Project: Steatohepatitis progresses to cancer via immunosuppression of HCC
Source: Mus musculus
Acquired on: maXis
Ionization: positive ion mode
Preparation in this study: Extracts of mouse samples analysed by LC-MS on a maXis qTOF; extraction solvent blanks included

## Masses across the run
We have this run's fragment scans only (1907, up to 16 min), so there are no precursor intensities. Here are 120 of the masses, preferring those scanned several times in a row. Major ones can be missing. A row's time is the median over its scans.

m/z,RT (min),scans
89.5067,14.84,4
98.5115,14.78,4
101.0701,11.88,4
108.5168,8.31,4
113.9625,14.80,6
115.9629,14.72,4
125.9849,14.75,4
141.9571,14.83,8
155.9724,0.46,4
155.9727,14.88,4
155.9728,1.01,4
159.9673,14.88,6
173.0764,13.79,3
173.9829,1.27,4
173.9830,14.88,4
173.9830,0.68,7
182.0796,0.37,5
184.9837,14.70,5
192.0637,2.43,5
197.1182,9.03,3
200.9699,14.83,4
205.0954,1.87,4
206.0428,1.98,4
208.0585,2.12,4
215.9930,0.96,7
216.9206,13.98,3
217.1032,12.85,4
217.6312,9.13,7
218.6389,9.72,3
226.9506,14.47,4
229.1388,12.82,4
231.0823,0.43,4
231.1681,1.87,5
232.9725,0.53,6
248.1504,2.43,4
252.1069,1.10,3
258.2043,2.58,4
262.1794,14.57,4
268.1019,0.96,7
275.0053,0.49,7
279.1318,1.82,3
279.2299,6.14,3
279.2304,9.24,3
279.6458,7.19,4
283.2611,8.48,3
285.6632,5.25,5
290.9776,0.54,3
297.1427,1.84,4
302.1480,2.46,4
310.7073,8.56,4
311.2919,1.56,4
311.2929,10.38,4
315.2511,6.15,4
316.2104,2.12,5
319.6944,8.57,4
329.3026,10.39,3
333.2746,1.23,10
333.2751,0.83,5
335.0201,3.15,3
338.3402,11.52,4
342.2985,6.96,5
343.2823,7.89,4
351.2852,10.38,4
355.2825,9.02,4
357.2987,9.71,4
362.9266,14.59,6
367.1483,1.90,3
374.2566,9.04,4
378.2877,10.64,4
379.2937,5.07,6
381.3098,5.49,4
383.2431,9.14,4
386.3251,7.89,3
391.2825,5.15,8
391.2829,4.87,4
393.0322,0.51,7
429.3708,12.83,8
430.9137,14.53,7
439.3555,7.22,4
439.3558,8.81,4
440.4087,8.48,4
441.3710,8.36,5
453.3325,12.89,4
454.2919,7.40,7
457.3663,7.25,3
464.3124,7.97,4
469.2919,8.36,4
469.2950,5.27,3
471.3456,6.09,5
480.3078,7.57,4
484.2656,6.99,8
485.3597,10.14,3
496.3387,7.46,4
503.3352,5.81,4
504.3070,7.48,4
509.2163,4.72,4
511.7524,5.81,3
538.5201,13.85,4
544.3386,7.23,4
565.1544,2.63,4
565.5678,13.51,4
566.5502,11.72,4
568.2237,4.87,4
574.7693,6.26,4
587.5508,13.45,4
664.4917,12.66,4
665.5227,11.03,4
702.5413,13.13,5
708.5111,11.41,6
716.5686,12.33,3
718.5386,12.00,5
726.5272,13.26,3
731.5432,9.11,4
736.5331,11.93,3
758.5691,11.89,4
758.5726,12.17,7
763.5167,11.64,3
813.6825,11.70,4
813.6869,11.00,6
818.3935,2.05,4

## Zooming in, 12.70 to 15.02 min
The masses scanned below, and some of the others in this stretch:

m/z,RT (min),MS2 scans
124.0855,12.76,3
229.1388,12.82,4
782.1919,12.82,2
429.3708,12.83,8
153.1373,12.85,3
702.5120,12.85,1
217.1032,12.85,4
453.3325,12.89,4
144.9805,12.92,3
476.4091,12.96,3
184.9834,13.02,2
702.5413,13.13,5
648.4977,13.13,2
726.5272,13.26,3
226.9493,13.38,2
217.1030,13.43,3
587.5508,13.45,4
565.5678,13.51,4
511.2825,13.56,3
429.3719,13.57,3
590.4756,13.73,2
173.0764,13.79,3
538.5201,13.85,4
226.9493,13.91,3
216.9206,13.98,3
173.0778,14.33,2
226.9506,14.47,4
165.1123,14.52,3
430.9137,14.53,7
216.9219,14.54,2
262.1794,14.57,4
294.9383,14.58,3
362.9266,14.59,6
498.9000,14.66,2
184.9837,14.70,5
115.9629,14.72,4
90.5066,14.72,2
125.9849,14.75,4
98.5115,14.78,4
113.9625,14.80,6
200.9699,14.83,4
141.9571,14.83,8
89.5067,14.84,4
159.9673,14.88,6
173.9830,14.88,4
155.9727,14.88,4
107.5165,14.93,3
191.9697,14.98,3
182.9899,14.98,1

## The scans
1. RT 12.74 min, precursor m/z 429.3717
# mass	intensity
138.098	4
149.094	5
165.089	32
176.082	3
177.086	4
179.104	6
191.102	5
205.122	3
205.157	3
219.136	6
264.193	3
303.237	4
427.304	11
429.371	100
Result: Best ion formula, uncertain: C29H49O2+.

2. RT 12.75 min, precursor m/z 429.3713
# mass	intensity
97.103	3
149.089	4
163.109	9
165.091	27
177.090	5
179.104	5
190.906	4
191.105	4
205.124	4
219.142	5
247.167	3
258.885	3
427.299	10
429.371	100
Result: Best ion formula, uncertain: C29H49O2+.

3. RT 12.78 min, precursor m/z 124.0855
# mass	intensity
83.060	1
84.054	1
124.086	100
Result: Best ion formula, uncertain: C6H10N3+. A better scan would help confirm this. Estimated probability 0.88.
Peak assignments:
124.086 = C6H10N3+ (precursor)
84.054 = C3H6N3+ (loss of C3H4)
83.060 = C4H7N2+ (loss of C2H3N)

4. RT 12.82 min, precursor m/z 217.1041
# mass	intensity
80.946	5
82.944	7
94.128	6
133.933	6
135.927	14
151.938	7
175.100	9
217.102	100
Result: Reads as inorganic or metal-containing ion. A better scan would help confirm this. Estimated probability 0.75.

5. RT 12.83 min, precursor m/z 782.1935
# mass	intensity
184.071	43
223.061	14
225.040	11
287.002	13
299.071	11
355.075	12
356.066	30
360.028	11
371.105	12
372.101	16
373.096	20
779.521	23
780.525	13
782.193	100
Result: Formula: undetermined. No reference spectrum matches.

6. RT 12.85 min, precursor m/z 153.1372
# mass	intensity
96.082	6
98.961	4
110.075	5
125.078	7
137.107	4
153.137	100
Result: Best ion formula, uncertain: C9H17N2+. A better scan would help confirm this.

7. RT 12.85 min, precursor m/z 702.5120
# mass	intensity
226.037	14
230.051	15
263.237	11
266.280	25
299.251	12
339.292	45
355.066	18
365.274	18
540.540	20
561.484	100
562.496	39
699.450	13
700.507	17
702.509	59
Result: Best ion formula, uncertain: C38H73NO8P+. Estimated probability 0.74. Class: Glycerophospholipids.
Peak assignments:
562.496 = C32H69NO4P+
561.484 = C36H65O4+
263.237 = C18H31O+

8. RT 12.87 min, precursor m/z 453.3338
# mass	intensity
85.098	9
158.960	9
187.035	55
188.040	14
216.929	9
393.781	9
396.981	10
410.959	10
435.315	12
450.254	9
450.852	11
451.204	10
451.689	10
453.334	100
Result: Best ion formula, uncertain: C30H45O3+. A better scan would help confirm this.

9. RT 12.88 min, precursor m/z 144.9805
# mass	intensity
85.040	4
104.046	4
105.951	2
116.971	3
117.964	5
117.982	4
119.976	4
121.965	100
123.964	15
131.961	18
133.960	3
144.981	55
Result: Reads as inorganic or metal-containing ion. Estimated probability 0.80.

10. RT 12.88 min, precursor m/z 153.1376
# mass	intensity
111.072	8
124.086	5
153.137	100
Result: Best ion formula, uncertain: C9H17N2+. A better scan would help confirm this.

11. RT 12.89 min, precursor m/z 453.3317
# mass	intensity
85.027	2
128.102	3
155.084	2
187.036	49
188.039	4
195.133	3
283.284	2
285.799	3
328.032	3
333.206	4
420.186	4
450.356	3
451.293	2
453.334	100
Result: Best ion formula, uncertain: C30H45O3+. A better scan would help confirm this.

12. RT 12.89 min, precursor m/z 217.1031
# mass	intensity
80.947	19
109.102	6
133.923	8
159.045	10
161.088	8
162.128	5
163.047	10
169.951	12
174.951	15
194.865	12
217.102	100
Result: Reads as inorganic or metal-containing ion. A better scan would help confirm this. Estimated probability 0.74.

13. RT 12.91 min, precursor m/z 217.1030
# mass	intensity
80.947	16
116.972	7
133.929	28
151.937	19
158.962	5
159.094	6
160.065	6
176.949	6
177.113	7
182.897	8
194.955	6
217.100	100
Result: Reads as inorganic or metal-containing ion. A better scan would help confirm this. Estimated probability 0.77.

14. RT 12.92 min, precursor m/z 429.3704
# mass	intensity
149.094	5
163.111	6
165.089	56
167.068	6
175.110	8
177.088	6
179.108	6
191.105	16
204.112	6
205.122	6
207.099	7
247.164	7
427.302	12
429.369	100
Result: Ion C29H49O2+, likely [M+H]+ of C29H48O2; structure open. Estimated probability 0.84. Class: Prenol lipids.
Possible structures for C29H48O2 [M+H]+ (probability):
Cc1c(C)c2c(c(C)c1O)CCC(C)(C=CCC(C)CCCC(C)CCCC(C)C)O2: 0.25
Cc1c(C)c2c(c(C)c1O)CCC(C)(CCCC(C)CCCC(C)CCC1CC1C)O2: 0.04
C=C(C)C(CCC(C)CCCC(C)C)CCC1(C)CCc2c(C)c(O)c(C)c(C)c2O1: 0.03
not listed: 0.68
Peak assignments:
429.369 = C29H49O2+ (precursor)
205.122 = C13H17O2+
191.105 = C12H15O2+
179.108 = C11H15O2+
175.110 = C12H15O+
165.089 = C10H13O2+
163.111 = C11H15O+

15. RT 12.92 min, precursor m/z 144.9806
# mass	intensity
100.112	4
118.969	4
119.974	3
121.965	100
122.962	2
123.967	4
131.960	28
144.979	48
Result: Reads as inorganic or metal-containing ion. A better scan would help confirm this. Estimated probability 0.77.

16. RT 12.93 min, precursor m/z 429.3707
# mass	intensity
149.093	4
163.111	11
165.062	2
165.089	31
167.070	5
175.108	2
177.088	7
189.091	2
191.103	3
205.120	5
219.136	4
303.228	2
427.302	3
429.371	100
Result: The ion is C29H49O2+. A better scan would help confirm this.

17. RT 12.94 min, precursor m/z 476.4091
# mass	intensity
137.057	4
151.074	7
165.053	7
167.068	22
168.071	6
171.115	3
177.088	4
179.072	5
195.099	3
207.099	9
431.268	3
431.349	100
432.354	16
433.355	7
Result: Best ion formula, uncertain: C30H54NO3+. A better scan would help confirm this. Estimated probability 0.80.
Peak assignments:
431.349 = C28H47O3+ (loss of C2H7N)
165.053 = C9H9O3+
151.074 = C9H11O2+

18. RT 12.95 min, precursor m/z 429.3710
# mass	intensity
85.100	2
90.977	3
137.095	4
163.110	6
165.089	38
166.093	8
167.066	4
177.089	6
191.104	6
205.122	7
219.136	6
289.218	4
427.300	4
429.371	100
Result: The ion is C29H49O2+. A better scan would help confirm this.

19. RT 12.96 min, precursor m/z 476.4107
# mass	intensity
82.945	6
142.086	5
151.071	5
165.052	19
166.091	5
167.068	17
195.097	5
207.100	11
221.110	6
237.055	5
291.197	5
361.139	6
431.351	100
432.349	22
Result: Best ion formula, uncertain: C30H54NO3+. A better scan would help confirm this. Estimated probability 0.79.
Peak assignments:
432.349 = C27H46NO3+ (loss of C3H8)
431.351 = C28H47O3+ (loss of C2H7N)
291.197 = C18H27O3+
207.100 = C12H15O3+

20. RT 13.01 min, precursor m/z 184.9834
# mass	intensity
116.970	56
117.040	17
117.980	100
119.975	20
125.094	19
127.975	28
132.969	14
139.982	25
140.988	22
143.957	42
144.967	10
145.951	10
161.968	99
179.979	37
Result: Reads as inorganic or metal-containing ion. Estimated probability 0.80.

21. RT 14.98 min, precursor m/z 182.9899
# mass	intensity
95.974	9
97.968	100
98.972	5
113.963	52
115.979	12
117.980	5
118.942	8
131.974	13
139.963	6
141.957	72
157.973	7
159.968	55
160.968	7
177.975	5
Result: Reads as inorganic or metal-containing ion. Estimated probability 0.80.

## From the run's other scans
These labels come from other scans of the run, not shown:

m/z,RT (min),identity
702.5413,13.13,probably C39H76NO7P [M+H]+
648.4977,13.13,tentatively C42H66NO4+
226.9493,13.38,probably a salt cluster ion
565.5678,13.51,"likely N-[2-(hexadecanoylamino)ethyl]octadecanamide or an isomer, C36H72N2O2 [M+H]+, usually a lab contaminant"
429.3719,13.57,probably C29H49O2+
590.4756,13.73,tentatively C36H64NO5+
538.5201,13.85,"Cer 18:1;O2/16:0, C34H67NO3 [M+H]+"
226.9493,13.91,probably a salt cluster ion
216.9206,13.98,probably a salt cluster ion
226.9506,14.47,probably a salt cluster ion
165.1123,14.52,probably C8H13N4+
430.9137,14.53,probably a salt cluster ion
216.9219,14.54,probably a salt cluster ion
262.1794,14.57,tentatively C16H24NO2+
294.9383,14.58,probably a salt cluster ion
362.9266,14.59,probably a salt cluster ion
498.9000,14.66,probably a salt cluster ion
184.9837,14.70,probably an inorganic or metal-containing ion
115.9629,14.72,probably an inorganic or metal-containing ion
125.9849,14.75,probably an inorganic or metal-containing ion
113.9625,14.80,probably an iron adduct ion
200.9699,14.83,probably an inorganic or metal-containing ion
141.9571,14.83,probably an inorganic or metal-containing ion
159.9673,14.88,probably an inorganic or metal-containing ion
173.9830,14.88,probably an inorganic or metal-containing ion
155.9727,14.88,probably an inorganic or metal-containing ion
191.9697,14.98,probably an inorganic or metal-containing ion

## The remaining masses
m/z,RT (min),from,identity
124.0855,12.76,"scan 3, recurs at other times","tentatively C6H10N3+ (perhaps background, or a peak's tail)"
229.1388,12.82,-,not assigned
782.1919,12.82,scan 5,not assigned
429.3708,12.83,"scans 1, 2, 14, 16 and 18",probably C29H48O2 [M+H]+
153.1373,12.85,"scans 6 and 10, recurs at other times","tentatively C9H17N2+ (perhaps background, or a peak's tail)"
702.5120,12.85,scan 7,tentatively C38H73NO8P+
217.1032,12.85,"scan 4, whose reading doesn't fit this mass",not assigned
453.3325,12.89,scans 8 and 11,tentatively C30H45O3+
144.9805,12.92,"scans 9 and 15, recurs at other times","probably an inorganic or metal-containing ion (perhaps background, or a peak's tail)"
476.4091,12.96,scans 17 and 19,tentatively C30H54NO3+
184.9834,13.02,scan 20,probably an inorganic or metal-containing ion
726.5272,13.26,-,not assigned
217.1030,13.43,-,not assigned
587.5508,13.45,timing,"probably [M+Na]+ of the molecule that gives 565.5678 (likely N-[2-(hexadecanoylamino)ethyl]octadecanamide or an isomer), usually a lab contaminant"
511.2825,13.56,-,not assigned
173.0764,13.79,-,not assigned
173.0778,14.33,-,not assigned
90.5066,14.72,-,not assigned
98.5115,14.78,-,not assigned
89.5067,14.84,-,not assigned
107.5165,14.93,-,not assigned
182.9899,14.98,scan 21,probably an inorganic or metal-containing ion

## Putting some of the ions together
- At 13.51 min, 2 masses probably come from one molecule, likely N-[2-(hexadecanoylamino)ethyl]octadecanamide or an isomer (C36H72N2O2), usually a lab contaminant: 565.5678 [M+H]+ and 587.5508 [M+Na]+.